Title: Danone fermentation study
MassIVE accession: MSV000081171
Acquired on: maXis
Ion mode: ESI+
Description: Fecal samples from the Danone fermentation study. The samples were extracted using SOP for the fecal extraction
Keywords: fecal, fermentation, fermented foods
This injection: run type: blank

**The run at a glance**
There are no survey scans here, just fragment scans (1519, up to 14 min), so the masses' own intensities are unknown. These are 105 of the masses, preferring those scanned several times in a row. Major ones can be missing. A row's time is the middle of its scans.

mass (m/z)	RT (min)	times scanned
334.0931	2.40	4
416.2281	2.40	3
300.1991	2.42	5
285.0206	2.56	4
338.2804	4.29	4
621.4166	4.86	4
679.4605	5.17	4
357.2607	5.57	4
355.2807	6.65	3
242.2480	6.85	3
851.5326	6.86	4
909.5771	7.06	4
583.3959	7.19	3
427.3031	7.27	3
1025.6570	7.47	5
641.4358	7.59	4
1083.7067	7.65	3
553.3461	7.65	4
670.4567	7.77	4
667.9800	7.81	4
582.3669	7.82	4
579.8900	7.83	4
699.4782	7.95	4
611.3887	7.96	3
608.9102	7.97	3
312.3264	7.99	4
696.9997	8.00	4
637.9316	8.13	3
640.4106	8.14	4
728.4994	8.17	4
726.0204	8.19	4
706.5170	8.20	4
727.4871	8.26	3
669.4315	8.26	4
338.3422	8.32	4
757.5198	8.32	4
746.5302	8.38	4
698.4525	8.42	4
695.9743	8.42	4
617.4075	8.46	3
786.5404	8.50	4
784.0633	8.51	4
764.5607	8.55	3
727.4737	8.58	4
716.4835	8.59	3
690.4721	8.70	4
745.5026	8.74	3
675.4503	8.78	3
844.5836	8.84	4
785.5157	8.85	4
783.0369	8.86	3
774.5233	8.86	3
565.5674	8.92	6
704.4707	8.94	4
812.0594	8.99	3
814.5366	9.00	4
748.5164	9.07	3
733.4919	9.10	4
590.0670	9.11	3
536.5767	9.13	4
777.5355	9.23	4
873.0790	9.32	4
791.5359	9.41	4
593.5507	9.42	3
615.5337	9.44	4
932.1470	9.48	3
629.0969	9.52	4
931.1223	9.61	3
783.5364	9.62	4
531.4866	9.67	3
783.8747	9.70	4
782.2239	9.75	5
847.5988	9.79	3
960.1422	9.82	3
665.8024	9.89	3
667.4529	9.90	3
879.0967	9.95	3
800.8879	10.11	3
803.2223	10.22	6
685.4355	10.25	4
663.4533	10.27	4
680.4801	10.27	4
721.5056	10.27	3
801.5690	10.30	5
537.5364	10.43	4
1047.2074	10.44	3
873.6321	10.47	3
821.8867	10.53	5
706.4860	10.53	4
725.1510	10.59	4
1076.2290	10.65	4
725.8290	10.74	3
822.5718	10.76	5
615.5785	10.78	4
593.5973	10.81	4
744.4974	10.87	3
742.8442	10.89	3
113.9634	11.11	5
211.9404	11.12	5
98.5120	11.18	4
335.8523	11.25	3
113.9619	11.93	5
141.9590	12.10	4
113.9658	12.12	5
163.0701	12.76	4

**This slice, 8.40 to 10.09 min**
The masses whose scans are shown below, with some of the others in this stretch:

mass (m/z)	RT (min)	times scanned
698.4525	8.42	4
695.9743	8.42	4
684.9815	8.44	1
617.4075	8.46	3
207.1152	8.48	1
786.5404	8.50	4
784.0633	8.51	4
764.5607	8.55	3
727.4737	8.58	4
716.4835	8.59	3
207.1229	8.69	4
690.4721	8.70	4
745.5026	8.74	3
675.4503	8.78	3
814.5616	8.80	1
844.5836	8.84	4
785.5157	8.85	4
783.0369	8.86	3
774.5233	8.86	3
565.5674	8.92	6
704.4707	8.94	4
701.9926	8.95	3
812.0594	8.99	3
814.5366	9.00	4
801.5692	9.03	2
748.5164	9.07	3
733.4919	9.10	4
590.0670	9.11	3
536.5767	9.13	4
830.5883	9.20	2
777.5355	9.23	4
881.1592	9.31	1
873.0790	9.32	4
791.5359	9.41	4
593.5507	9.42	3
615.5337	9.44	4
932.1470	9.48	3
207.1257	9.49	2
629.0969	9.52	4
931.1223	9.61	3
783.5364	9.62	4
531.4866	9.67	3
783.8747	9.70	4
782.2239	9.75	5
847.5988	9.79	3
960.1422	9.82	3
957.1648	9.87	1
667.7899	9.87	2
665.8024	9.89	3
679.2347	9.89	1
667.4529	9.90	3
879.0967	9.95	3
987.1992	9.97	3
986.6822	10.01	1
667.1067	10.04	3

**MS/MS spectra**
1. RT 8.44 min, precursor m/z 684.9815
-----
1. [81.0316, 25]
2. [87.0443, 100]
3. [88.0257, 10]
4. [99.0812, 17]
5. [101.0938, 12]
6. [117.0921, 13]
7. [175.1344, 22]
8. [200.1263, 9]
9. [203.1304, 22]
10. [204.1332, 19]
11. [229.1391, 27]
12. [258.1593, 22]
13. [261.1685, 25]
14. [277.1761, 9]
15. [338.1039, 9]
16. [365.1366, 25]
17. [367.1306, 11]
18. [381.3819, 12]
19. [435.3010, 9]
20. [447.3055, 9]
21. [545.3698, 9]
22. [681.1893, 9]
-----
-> By mass alone: 99.0812 C6H11O+, 87.0443 C4H7O2+.

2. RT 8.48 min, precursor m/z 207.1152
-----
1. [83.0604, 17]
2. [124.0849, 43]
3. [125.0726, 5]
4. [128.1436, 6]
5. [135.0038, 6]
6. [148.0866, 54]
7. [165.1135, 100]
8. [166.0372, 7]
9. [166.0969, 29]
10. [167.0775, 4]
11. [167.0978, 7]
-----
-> By mass alone: 128.1436 C8H18N+.

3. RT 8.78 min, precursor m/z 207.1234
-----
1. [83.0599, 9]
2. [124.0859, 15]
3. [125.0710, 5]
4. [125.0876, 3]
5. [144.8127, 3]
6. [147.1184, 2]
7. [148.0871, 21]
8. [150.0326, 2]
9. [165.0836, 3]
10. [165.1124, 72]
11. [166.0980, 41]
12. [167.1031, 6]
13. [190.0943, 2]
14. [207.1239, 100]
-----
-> The ion is C10H15N4O+.
Peak formulas, by exact mass: 207.1239 precursor; 166.0980 C8H12N3O+ loss of C2H3N; 165.1124 C8H13N4+ loss of C2H2O; 148.0871 C8H10N3+ loss of C2H5NO; 125.0710 C6H9N2O+ loss of C4H6N2; 124.0859 C6H10N3+ loss of C4H5NO; 83.0599 C4H7N2+ loss of C6H8N2O

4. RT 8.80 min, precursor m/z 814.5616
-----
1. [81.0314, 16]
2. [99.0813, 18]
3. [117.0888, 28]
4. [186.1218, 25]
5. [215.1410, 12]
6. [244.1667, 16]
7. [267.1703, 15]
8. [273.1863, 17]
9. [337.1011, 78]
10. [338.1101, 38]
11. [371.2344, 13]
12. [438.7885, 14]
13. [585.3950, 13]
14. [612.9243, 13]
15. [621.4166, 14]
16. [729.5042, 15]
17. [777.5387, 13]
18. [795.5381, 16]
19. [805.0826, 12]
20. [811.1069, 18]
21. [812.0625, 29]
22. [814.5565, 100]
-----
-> Tentative composition C42H82NNaO10P+. A better scan would help confirm this.

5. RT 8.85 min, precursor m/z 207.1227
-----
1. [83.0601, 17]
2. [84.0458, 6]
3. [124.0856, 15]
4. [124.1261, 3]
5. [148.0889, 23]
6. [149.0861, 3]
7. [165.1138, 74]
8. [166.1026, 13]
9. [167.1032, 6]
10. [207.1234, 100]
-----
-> C10H15N4O+; most likely C10H14N4O as [M+H]+. No structure assigned.
Peak formulas, by exact mass: 207.1234 precursor; 165.1138 C8H13N4+ loss of C2H2O; 83.0601 C4H7N2+ loss of C6H8N2O

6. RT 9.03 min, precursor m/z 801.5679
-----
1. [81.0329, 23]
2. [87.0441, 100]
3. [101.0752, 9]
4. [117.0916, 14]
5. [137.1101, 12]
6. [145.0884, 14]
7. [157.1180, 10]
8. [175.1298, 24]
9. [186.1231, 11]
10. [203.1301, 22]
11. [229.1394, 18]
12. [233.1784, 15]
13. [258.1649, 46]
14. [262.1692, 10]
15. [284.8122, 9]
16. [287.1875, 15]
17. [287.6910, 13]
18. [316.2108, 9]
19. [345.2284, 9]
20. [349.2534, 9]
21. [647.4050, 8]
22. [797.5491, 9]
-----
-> By mass alone: 117.0916 C6H13O2+, 87.0441 C4H7O2+.

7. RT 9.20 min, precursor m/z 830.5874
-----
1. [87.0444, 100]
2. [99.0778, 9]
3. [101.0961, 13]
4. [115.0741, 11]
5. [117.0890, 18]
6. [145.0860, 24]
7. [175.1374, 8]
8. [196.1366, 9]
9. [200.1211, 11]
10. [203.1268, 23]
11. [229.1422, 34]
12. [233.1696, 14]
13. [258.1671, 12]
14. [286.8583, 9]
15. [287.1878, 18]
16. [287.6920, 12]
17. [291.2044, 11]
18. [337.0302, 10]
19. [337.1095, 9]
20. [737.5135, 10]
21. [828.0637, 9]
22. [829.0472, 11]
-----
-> By mass alone: 145.0860 C7H13O3+, 101.0961 C6H13O+, 87.0444 C4H7O2+.

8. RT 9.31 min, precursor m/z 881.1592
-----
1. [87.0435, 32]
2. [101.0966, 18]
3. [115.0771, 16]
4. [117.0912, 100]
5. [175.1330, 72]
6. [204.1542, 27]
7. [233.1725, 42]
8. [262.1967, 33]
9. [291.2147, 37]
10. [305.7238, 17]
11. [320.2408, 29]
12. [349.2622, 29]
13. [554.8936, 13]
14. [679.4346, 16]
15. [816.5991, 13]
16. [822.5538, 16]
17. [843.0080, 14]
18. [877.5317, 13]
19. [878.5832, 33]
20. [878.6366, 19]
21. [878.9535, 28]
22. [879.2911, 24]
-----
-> By mass alone: 117.0912 C6H13O2+, 101.0966 C6H13O+, 87.0435 C4H7O2+.

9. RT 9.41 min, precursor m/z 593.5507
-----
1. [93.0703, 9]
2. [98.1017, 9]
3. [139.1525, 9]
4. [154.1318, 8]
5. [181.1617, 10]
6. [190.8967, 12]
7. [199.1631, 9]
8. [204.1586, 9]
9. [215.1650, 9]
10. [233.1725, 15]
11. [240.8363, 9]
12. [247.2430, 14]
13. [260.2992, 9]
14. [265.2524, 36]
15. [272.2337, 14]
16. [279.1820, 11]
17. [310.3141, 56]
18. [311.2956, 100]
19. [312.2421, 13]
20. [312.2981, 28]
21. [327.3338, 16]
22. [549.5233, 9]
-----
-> The ion is C38H73O4+. Likely class: Fatty Acyls.
Peak formulas, by exact mass: 549.5233 C36H69O3+ loss of C2H4O; 311.2956 C20H39O2+; 265.2524 C18H33O+; 247.2430 C18H31+; 215.1650 C12H23O3+; 93.0703 C7H9+

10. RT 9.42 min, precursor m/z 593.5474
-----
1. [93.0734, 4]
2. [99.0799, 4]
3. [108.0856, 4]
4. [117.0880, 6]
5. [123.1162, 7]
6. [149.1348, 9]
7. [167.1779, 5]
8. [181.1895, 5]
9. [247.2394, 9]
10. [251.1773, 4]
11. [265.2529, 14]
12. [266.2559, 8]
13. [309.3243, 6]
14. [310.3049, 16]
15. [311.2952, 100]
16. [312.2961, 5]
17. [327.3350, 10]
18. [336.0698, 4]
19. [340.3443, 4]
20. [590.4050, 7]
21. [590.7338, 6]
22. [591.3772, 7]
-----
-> Tentative composition C38H73O4+.
Peak formulas, by exact mass: 311.2952 C20H39O2+; 265.2529 C18H33O+; 123.1162 C9H15+; 99.0799 C6H11O+

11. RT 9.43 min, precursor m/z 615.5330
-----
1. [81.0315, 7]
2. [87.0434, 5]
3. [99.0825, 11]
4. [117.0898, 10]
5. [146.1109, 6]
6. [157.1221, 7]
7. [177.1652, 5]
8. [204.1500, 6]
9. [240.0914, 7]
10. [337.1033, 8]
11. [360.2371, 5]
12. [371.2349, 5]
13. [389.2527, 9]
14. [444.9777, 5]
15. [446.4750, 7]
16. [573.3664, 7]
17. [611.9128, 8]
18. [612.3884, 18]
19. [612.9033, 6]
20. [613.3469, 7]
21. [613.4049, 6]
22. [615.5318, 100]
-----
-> The ion is C38H72NaO4+. This ion alone may not settle the call.

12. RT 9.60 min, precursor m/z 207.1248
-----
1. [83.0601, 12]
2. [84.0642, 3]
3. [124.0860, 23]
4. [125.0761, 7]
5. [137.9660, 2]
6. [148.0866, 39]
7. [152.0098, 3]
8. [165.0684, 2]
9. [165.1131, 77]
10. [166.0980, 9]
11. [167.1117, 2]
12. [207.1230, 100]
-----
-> C10H15N4O+; most likely C10H14N4O as [M+H]+. No structure assigned.
Peak formulas, by exact mass: 207.1230 precursor; 166.0980 C8H12N3O+ loss of C2H3N; 165.1131 C8H13N4+ loss of C2H2O; 148.0866 C8H10N3+ loss of C2H5NO; 124.0860 C6H10N3+ loss of C4H5NO; 83.0601 C4H7N2+ loss of C6H8N2O

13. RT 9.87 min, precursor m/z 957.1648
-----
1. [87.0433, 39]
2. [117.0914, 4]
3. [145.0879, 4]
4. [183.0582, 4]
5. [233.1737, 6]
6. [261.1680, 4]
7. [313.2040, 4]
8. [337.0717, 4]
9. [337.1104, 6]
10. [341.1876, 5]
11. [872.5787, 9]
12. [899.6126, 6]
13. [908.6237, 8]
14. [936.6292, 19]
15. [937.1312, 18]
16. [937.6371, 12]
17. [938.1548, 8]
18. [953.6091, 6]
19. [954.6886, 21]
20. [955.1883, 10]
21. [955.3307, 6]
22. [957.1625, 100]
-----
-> By mass alone: 117.0914 C6H13O2+, 87.0433 C4H7O2+.

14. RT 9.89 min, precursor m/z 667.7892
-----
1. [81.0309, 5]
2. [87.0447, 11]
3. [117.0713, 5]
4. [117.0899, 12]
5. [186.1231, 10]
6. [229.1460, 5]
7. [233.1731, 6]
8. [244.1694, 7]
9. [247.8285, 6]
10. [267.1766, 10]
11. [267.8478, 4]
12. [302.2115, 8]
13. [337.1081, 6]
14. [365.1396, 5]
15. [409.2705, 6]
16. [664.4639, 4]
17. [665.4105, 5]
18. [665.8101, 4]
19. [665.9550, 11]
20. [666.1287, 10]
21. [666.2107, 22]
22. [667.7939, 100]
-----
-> Reads as inorganic or metal-containing ion. A better scan would help confirm this.

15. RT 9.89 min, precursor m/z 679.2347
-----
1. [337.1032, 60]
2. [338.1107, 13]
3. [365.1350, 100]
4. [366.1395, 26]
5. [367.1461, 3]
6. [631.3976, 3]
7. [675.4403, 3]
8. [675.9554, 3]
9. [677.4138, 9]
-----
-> Ranked ion formulas (unconfirmed): C34H40NaO13+ 0.09.

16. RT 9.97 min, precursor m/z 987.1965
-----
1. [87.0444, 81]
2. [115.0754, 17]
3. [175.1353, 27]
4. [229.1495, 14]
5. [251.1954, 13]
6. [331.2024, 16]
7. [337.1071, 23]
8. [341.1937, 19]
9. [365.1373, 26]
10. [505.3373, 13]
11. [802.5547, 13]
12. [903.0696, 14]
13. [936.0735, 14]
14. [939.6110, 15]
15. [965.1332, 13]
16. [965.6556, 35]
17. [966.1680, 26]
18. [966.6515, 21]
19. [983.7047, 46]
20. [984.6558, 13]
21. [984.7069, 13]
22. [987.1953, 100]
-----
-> By mass alone: 115.0754 C6H11O2+, 87.0444 C4H7O2+.

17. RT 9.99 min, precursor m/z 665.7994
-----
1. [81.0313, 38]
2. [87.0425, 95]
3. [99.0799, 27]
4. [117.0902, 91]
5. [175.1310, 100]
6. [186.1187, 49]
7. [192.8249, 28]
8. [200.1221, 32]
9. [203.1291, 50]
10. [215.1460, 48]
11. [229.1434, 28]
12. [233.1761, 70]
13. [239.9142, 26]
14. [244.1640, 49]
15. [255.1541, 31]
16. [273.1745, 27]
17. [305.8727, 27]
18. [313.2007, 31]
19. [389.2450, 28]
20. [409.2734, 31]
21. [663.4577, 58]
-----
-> Reads as inorganic or metal-containing ion. A better scan would help confirm this.

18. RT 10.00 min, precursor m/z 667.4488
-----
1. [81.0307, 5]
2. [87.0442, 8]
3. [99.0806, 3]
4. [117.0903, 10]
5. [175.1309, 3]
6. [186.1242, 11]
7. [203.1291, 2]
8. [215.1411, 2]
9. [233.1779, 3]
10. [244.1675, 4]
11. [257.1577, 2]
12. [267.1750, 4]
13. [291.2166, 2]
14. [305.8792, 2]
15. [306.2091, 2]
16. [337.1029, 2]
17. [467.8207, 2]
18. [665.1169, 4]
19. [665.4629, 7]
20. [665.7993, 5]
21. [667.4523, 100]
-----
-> By mass alone: 99.0806 C6H11O+, 87.0442 C4H7O2+.

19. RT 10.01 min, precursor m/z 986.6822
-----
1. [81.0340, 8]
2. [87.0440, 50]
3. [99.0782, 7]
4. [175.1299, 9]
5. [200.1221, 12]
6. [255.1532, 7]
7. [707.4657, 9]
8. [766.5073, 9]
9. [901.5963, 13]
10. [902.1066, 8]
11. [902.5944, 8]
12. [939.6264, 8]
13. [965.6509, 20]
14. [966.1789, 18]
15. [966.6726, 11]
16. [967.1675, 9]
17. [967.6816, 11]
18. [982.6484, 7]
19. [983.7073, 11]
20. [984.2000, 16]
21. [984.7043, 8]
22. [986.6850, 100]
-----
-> Precursor loses HF to 966.6726. By mass alone: 87.0440 C4H7O2+, 81.0340 C5H5O+.

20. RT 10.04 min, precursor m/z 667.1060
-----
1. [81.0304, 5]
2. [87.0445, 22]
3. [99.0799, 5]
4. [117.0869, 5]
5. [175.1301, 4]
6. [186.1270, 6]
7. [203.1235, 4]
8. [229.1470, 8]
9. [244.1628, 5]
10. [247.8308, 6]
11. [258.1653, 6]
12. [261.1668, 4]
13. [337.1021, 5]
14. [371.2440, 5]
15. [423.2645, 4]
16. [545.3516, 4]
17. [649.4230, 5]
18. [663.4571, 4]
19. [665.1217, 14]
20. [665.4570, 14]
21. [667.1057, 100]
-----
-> Reads as inorganic or metal-containing ion. A better scan would help confirm this.

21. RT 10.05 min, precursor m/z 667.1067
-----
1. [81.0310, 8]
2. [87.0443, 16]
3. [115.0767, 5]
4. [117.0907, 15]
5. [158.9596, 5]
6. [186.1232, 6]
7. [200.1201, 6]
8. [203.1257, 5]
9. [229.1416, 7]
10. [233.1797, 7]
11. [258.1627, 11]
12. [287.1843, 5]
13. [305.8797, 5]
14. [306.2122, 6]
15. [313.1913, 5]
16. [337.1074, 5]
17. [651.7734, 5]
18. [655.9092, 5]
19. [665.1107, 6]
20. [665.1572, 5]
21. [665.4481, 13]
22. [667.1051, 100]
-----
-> Reads as inorganic or metal-containing ion. A better scan would help confirm this.

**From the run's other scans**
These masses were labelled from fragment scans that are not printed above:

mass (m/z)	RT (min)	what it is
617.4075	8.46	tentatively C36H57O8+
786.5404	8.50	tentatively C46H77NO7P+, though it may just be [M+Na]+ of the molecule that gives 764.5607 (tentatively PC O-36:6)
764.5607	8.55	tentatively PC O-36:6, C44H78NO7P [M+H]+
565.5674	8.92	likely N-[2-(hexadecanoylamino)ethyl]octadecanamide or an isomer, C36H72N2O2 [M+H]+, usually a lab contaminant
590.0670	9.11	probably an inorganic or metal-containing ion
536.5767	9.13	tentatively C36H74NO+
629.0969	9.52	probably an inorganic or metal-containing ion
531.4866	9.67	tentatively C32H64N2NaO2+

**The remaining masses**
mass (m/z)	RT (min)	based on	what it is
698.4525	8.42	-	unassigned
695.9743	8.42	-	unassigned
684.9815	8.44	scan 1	unassigned
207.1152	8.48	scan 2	unassigned
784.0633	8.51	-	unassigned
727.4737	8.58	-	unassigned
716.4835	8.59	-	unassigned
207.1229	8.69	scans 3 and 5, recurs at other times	probably C10H14N4O [M+H]+ (perhaps background, or a peak's tail)
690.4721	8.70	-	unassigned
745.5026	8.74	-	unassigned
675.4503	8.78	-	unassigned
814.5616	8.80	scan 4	tentatively C42H82NNaO10P+
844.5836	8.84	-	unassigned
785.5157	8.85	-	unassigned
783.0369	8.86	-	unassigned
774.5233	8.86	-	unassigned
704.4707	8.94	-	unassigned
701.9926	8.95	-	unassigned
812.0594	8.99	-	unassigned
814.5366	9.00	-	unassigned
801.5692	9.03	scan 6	unassigned
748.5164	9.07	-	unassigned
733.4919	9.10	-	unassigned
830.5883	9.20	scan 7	unassigned
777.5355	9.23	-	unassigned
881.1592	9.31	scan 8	unassigned
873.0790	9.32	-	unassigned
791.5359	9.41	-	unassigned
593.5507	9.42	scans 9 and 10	C38H73O4+
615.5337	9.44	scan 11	probably C38H72NaO4+
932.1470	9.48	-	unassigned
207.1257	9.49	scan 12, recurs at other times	probably C10H14N4O [M+H]+ (perhaps background, or a peak's tail)
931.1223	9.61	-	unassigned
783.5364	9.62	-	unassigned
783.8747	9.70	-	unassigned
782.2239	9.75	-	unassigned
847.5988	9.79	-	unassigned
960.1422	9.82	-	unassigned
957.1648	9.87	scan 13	unassigned
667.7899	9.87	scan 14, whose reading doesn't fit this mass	unassigned
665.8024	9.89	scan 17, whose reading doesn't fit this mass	unassigned
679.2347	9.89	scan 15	unassigned
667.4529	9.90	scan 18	unassigned
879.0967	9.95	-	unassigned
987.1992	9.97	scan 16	unassigned
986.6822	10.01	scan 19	unassigned
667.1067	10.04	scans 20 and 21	probably an inorganic or metal-containing ion